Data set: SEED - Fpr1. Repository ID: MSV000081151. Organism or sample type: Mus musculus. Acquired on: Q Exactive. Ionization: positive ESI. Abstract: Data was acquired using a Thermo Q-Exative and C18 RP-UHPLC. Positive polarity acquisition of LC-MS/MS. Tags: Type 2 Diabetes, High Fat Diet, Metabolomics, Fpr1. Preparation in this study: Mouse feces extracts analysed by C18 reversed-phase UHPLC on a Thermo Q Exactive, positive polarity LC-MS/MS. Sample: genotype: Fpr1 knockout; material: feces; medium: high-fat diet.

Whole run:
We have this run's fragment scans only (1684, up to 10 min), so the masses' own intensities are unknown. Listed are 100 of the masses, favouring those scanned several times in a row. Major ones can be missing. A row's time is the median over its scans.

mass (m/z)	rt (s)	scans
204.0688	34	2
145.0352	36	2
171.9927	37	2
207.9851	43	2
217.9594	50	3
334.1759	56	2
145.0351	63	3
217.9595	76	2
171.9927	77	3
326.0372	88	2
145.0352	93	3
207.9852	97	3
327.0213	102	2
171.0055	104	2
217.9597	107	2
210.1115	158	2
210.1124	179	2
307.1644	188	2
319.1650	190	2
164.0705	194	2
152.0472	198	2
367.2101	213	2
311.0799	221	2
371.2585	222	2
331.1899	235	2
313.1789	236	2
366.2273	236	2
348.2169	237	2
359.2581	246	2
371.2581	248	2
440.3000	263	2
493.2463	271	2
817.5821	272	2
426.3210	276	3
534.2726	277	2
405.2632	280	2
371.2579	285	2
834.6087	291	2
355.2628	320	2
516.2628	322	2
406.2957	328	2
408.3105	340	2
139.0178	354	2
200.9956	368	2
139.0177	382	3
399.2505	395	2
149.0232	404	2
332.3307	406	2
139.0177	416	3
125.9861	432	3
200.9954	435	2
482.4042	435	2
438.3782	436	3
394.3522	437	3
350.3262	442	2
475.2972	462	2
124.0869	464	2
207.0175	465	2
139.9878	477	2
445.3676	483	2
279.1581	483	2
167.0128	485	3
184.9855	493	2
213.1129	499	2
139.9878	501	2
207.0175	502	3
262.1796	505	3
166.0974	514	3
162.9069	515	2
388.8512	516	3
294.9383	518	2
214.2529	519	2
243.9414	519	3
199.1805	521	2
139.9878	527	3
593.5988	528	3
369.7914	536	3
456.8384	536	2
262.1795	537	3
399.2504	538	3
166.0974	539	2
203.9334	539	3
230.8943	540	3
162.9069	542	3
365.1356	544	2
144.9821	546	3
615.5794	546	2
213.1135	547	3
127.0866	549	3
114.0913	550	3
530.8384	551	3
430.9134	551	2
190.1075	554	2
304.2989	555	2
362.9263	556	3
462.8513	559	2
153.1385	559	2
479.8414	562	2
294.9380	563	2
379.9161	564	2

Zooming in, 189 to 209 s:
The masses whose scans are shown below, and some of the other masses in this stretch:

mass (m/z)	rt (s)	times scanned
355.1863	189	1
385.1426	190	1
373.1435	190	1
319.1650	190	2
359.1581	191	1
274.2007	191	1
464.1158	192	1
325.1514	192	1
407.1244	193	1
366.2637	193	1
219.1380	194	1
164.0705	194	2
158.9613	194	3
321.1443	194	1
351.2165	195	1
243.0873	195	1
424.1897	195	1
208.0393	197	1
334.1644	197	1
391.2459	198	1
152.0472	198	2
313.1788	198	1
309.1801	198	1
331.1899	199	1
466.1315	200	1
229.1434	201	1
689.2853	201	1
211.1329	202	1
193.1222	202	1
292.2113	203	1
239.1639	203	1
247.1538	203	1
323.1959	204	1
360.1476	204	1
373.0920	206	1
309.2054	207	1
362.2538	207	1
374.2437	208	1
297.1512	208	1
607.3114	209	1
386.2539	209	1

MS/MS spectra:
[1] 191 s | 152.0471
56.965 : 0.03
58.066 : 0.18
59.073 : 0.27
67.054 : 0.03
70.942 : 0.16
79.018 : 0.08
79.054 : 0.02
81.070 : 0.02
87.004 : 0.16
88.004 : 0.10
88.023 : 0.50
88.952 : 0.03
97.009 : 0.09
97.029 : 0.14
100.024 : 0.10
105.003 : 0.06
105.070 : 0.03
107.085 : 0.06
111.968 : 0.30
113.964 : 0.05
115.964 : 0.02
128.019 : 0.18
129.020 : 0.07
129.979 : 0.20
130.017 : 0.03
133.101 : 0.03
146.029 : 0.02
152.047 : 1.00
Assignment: Tentative composition C6H11KNO+. This ion alone may not settle the call.

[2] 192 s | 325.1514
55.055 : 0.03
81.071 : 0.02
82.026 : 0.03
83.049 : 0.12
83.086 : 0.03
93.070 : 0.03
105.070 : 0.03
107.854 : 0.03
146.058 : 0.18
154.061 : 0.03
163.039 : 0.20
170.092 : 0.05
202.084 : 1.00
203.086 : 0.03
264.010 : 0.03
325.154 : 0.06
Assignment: Composition C17H22N2NaO3+; not identified further. This ion alone may not settle the call. Estimated probability 0.91.
Peak formulas, by exact mass: 325.154 precursor; 202.084 C10H13NNaO2+; 163.039 C9H7O3+; 146.058 C7H9NNaO+; 83.049 C5H7O+

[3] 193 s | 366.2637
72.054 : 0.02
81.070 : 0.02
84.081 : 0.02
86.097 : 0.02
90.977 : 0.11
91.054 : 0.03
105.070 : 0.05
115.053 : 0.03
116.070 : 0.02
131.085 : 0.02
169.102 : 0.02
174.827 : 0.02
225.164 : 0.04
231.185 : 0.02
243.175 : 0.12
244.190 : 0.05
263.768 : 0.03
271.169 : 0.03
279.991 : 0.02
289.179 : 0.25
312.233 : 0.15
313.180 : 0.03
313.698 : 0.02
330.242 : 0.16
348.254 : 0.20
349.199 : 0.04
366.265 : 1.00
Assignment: C21H36NO4+; most likely C21H35NO4 as [M+H]+. No structure assigned. Estimated probability 0.80.
Peak formulas, by exact mass: 366.265 precursor; 348.254 C21H34NO3+ loss of H2O; 330.242 C21H32NO2+ loss of 2 H2O; 312.233 C21H30NO+ loss of 3 H2O; 289.179 C18H25O3+; 271.169 C18H23O2+; 244.190 C13H26NO3+; 131.085 C10H11+; 116.070 C5H10NO2+; 105.070 C8H9+; 91.054 C7H7+; 86.097 C5H12N+; 84.081 C5H10N+; 81.070 C6H9+

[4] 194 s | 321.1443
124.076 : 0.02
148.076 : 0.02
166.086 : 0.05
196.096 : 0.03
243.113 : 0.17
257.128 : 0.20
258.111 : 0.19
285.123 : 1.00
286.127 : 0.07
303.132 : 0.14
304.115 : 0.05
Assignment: C16H21N2O5+; most likely C16H20N2O5 as [M+H]+. No structure assigned. Estimated probability 0.89.
Peak formulas, by exact mass: 285.123 C16H17N2O3+ loss of 2 H2O; 257.128 C15H17N2O2+ loss of CH2O2 + H2O; 243.113 C14H15N2O2+ loss of C2H6O3; 166.086 C9H12NO2+

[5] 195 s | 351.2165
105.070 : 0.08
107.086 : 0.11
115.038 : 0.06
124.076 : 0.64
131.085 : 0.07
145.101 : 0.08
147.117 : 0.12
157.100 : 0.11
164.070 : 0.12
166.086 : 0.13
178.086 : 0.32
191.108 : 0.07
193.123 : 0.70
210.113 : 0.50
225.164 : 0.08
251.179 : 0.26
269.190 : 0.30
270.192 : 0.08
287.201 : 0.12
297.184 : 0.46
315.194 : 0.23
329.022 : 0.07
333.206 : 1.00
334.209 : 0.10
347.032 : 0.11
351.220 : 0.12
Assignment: C20H31O5+; most likely C20H30O5 as [M+H]+. No structure assigned. Estimated probability 0.88.
Peak formulas, by exact mass: 351.220 precursor; 333.206 C20H29O4+ loss of H2O; 297.184 C20H25O2+ loss of 3 H2O; 287.201 C19H27O2+ loss of CH2O2 + H2O; 269.190 C19H25O+; 251.179 C19H23+; 225.164 C17H21+; 193.123 C12H17O2+; 157.100 C12H13+; 147.117 C11H15+; 145.101 C11H13+; 131.085 C10H11+; 115.038 C5H7O3+; 107.086 C8H11+; 105.070 C8H9+

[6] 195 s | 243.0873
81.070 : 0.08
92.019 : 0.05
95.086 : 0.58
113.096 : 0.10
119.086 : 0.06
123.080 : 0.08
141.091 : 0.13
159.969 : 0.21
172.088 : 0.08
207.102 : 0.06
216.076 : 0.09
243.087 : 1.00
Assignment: Composition C12H11N4O2+; not identified further. This scan alone may not settle the call.

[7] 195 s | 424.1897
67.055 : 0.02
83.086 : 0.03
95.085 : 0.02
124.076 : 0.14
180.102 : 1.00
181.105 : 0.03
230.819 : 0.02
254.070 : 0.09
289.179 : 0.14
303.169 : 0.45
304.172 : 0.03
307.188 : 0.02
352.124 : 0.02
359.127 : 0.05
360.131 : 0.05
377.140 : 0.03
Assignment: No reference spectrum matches. Formula candidates: C20H30N3O5S+ 0.40. Low-mass fragments fit 124.076 C7H10NO+.

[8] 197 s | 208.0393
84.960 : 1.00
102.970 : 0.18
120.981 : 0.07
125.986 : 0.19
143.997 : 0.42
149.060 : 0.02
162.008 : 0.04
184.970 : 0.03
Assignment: Reads as calcium adduct ion (CaC7H10N3O2+). Estimated probability 0.80.

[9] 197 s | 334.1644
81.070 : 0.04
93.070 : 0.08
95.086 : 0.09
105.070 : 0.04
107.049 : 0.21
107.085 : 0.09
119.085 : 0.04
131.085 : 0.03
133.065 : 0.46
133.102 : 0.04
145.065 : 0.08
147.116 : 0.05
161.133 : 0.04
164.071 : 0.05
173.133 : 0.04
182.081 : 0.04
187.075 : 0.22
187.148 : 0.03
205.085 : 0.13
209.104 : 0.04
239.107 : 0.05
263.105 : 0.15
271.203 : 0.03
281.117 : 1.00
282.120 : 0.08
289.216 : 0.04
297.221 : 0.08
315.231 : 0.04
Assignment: C18H24NO5+; most likely C18H20O5 as [M+NH4]+. No structure assigned. Estimated probability 0.94.
Peak formulas, by exact mass: 281.117 C18H17O3+ loss of 2 H2O + NH3; 239.107 C16H15O2+; 205.085 C12H13O3+; 187.075 C12H11O2+; 173.133 C13H17+; 164.071 C9H10NO2+; 147.116 C11H15+; 145.065 C10H9O+; 133.102 C10H13+; 133.065 C9H9O+; 119.085 C9H11+; 107.085 C8H11+; 107.049 C7H7O+; 95.086 C7H11+; 93.070 C7H9+; 81.070 C6H9+

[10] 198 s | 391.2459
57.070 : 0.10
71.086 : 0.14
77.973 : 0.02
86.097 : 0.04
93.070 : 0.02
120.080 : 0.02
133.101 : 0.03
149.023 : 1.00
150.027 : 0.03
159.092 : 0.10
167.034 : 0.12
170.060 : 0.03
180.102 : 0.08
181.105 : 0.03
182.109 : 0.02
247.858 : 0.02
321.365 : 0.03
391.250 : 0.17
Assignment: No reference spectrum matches. No confident formula. Low-mass fragments fit 159.092 C10H11N2+, 71.086 C5H11+, 57.070 C4H9+.

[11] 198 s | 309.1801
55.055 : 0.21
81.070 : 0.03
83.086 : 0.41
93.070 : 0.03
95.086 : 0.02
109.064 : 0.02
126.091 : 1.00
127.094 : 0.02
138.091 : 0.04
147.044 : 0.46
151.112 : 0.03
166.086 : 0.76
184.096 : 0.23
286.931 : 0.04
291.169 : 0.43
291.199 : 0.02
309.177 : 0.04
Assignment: Tentative composition C16H25N2O4+. Estimated probability 0.70.
Peak formulas, by exact mass: 184.096 C9H14NO3+; 166.086 C9H12NO2+; 147.044 C9H7O2+; 126.091 C7H12NO+; 83.086 C6H11+; 55.055 C4H7+

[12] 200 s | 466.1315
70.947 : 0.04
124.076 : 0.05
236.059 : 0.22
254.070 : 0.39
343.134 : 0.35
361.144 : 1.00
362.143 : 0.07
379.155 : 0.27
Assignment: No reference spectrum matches. Formula candidates: C25H24NO6S+ 0.75. Top candidate: [M+H]+ of C25H23NO6S. Under C25H24NO6S+: assigned ions: 379.155 C23H23O5+, 361.144 C23H21O4+, 343.134 C23H19O3+, 236.059 C8H14NO5S+, 124.076 C7H10NO+.

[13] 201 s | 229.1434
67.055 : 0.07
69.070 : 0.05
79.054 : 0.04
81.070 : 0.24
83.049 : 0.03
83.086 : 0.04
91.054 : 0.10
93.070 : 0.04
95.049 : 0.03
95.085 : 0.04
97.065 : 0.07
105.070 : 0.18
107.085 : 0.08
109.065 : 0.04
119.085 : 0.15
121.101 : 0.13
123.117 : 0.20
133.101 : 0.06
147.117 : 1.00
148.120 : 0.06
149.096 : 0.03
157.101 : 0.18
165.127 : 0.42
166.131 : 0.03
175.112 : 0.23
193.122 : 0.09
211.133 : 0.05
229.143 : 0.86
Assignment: Lipid FA 12:2;O2 (C12H20O4, [M+H]+), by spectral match.
Peak formulas, by exact mass: 229.143 precursor; 193.122 C12H17O2+ loss of 2 H2O; 175.112 C12H15O+ loss of 3 H2O; 165.127 C11H17O+ loss of CH2O2 + H2O; 157.101 C12H13+; 147.117 C11H15+; 133.101 C10H13+; 123.117 C9H15+; 121.101 C9H13+; 119.085 C9H11+; 109.065 C7H9O+; 107.085 C8H11+; 105.070 C8H9+; 97.065 C6H9O+; 95.085 C7H11+; 95.049 C6H7O+; 93.070 C7H9+; 91.054 C7H7+; 83.086 C6H11+; 83.049 C5H7O+; 81.070 C6H9+; 79.054 C6H7+; 69.070 C5H9+; 67.055 C5H7+

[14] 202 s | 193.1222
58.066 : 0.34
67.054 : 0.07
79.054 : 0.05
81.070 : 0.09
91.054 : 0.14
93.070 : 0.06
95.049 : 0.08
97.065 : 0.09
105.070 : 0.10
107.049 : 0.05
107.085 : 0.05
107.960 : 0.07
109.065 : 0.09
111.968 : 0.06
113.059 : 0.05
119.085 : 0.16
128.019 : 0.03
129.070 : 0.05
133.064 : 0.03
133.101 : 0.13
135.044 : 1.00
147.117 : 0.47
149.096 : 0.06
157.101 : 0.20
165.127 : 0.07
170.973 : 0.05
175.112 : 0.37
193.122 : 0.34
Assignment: Appears at about the same time as scan 13, and together they fit one molecule, C12H20O4, as [M+H]+ there and [M+H-2H2O]+ here. So this ion is probably C12H17O2+.
Peak formulas, by exact mass: 193.122 precursor; 175.112 C12H15O+ loss of H2O; 165.127 C11H17O+ loss of CO; 157.101 C12H13+ loss of 2 H2O; 149.096 C10H13O+ loss of C2H4O; 147.117 C11H15+ loss of CH2O2; 135.044 C8H7O2+ loss of C4H10; 133.101 C10H13+ loss of C2H4O2; 129.070 C10H9+; 119.085 C9H11+ loss of C3H6O2; 113.059 C6H9O2+ loss of C6H8; 109.065 C7H9O+ loss of C5H8O; 107.085 C8H11+ loss of C4H6O2; 107.049 C7H7O+ loss of C5H10O; 105.070 C8H9+ loss of C4H8O2; 97.065 C6H9O+ loss of C6H8O; 95.049 C6H7O+ loss of C6H10O; 93.070 C7H9+; 91.054 C7H7+; 81.070 C6H9+; 79.054 C6H7+; 67.054 C5H7+

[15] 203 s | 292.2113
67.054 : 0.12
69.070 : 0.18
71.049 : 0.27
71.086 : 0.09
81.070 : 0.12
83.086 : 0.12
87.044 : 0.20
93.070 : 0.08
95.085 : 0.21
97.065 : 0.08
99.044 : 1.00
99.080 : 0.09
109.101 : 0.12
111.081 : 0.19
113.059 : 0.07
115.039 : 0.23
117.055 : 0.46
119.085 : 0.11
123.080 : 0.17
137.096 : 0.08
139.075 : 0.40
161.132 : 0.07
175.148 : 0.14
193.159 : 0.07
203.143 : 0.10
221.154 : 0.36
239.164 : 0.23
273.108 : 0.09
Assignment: A weak lead: FA 14:1;O3, C14H26O5, [M+NH4]+. Estimated probability 0.72.
Peak formulas, by exact mass: 239.164 C14H23O3+ loss of 2 H2O + NH3; 221.154 C14H21O2+; 203.143 C14H19O+; 193.159 C13H21O+; 175.148 C13H19+; 161.132 C12H17+; 139.075 C8H11O2+; 137.096 C9H13O+; 123.080 C8H11O+; 119.085 C9H11+; 117.055 C5H9O3+; 115.039 C5H7O3+; 113.059 C6H9O2+; 111.081 C7H11O+; 109.101 C8H13+; 99.080 C6H11O+; 99.044 C5H7O2+; 97.065 C6H9O+; 95.085 C7H11+; 93.070 C7H9+; 87.044 C4H7O2+; 83.086 C6H11+; 81.070 C6H9+; 71.086 C5H11+; 71.049 C4H7O+; 69.070 C5H9+; 67.054 C5H7+

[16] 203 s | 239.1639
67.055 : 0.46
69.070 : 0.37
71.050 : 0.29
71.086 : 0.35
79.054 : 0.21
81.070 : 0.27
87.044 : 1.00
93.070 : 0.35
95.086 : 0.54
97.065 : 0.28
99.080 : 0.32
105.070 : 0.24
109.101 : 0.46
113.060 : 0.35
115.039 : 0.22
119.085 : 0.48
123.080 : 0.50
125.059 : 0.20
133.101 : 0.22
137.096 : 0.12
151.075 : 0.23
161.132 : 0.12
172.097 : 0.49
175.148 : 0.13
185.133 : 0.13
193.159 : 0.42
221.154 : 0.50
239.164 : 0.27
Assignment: Comes out with scan 15, and together they fit one molecule, C14H26O5, as [M+NH4]+ there and [M+H-2H2O]+ here. The ion is then C14H23O3+.
Peak formulas, by exact mass: 239.164 precursor; 221.154 C14H21O2+ loss of H2O; 193.159 C13H21O+ loss of CH2O2; 175.148 C13H19+ loss of CH2O2 + H2O; 161.132 C12H17+ loss of C2H6O3; 151.075 C9H11O2+ loss of C5H12O; 137.096 C9H13O+; 133.101 C10H13+; 125.059 C7H9O2+; 123.080 C8H11O+; 119.085 C9H11+; 115.039 C5H7O3+; 113.060 C6H9O2+; 109.101 C8H13+; 105.070 C8H9+; 99.080 C6H11O+; 97.065 C6H9O+; 95.086 C7H11+; 93.070 C7H9+; 87.044 C4H7O2+; 81.070 C6H9+; 79.054 C6H7+; 71.086 C5H11+; 71.050 C4H7O+; 69.070 C5H9+; 67.055 C5H7+

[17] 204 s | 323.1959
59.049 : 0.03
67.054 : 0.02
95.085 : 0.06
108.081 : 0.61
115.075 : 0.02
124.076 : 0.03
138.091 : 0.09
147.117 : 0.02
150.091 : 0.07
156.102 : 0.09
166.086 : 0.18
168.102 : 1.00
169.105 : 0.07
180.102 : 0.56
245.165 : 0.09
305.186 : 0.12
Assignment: Tentative composition C17H27N2O4+. Estimated probability 0.64.
Peak formulas, by exact mass: 305.186 C17H25N2O3+ loss of H2O; 245.165 C15H21N2O+ loss of C2H6O3; 180.102 C10H14NO2+; 168.102 C9H14NO2+; 166.086 C9H12NO2+; 156.102 C8H14NO2+; 150.091 C9H12NO+; 138.091 C8H12NO+; 108.081 C7H10N+; 95.085 C7H11+

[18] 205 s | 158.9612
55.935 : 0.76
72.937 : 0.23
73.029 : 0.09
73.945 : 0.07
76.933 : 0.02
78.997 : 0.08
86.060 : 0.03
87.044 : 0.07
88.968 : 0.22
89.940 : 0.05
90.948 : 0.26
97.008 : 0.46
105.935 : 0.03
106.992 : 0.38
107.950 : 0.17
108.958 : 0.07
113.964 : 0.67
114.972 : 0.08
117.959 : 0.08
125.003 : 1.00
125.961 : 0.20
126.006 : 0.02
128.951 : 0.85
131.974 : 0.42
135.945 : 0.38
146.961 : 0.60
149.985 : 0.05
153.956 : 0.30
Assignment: Reads as inorganic or metal-containing ion. Estimated probability 0.80.

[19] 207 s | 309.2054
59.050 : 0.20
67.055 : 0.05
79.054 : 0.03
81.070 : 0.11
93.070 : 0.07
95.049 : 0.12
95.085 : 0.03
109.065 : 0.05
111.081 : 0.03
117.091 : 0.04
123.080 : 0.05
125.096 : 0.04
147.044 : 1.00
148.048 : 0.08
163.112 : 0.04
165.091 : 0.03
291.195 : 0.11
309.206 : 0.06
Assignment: Composition C18H29O4+; not identified further. May be an in-source fragment. Estimated probability 1.00.
Peak formulas, by exact mass: 309.206 precursor; 291.195 C18H27O3+ loss of H2O; 163.112 C11H15O+; 147.044 C9H7O2+; 123.080 C8H11O+; 117.091 C6H13O2+; 109.065 C7H9O+; 95.049 C6H7O+; 93.070 C7H9+; 81.070 C6H9+; 67.055 C5H7+; 59.050 C3H7O+

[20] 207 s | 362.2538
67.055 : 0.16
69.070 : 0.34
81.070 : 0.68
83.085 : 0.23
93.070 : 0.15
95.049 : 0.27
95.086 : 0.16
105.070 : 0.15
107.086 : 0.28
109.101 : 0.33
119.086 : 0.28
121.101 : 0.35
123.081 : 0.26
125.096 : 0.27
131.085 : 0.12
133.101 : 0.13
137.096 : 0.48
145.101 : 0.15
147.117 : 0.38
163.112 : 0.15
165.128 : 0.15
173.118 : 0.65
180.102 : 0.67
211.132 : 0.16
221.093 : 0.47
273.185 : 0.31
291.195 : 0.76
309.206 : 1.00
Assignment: Composition C18H36NO6+; not identified further. Estimated probability 1.00.
Peak formulas, by exact mass: 309.206 C18H29O4+ loss of 2 H2O + NH3; 291.195 C18H27O3+; 273.185 C18H25O2+; 180.102 C10H14NO2+; 173.118 C9H17O3+; 165.128 C11H17O+; 163.112 C11H15O+; 147.117 C11H15+; 145.101 C11H13+; 137.096 C9H13O+; 133.101 C10H13+; 131.085 C10H11+; 125.096 C8H13O+; 123.081 C8H11O+; 121.101 C9H13+; 119.086 C9H11+; 109.101 C8H13+; 107.086 C8H11+; 105.070 C8H9+; 95.086 C7H11+; 95.049 C6H7O+; 93.070 C7H9+; 83.085 C6H11+; 81.070 C6H9+; 69.070 C5H9+; 67.055 C5H7+

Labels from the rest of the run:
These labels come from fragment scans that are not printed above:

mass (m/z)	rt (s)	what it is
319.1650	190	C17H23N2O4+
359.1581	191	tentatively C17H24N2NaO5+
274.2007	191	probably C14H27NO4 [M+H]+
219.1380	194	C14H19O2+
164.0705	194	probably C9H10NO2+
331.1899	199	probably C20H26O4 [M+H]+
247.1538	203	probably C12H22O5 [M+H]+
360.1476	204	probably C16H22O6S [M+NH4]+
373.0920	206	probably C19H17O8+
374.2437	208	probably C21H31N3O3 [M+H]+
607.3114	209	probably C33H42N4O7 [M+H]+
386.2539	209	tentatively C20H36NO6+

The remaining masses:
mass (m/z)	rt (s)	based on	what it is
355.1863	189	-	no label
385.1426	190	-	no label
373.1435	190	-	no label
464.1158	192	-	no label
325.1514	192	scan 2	probably C17H22N2NaO3+
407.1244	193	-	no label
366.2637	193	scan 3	probably C21H35NO4 [M+H]+
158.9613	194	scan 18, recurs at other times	probably an inorganic or metal-containing ion (perhaps background, or a peak's tail)
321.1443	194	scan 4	probably C16H20N2O5 [M+H]+
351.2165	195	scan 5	probably C20H30O5 [M+H]+
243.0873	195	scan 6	probably C12H11N4O2+
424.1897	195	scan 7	no label
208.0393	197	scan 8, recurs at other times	probably a calcium adduct ion (perhaps background, or a peak's tail)
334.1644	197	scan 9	probably C18H20O5 [M+NH4]+
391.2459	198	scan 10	no label
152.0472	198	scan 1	tentatively C6H11KNO+
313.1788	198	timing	probably [M+H-H2O]+ of the molecule that gives 331.1899 (C20H26O4)
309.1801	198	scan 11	tentatively C16H25N2O4+
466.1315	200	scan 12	no label
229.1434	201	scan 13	putatively FA 12:2;O2, C12H20O4 [M+H]+
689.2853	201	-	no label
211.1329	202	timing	probably [M+H-H2O]+ of the molecule that gives 229.1434 (putatively FA 12:2;O2)
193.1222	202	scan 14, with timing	probably [M+H-2H2O]+ of the molecule that gives 229.1434 (putatively FA 12:2;O2)
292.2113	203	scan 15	tentatively FA 14:1;O3, C14H26O5 [M+NH4]+
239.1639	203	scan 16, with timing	probably [M+H-2H2O]+ of the molecule that gives 292.2113 (tentatively FA 14:1;O3)
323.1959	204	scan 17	tentatively C17H27N2O4+
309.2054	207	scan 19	C18H29O4+
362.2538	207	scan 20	C18H36NO6+
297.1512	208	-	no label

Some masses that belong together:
- At 199 s, 2 masses probably come from one molecule, C20H26O4: 331.1899 [M+H]+ and 313.1788 [M+H-H2O]+.
- At 201 s, 3 masses probably come from one molecule, putatively FA 12:2;O2 (C12H20O4): 229.1434 [M+H]+, 211.1329 [M+H-H2O]+ and 193.1222 [M+H-2H2O]+.
- At 203 s, 2 masses probably come from one molecule, tentatively FA 14:1;O3 (C14H26O5): 292.2113 [M+NH4]+ and 239.1639 [M+H-2H2O]+.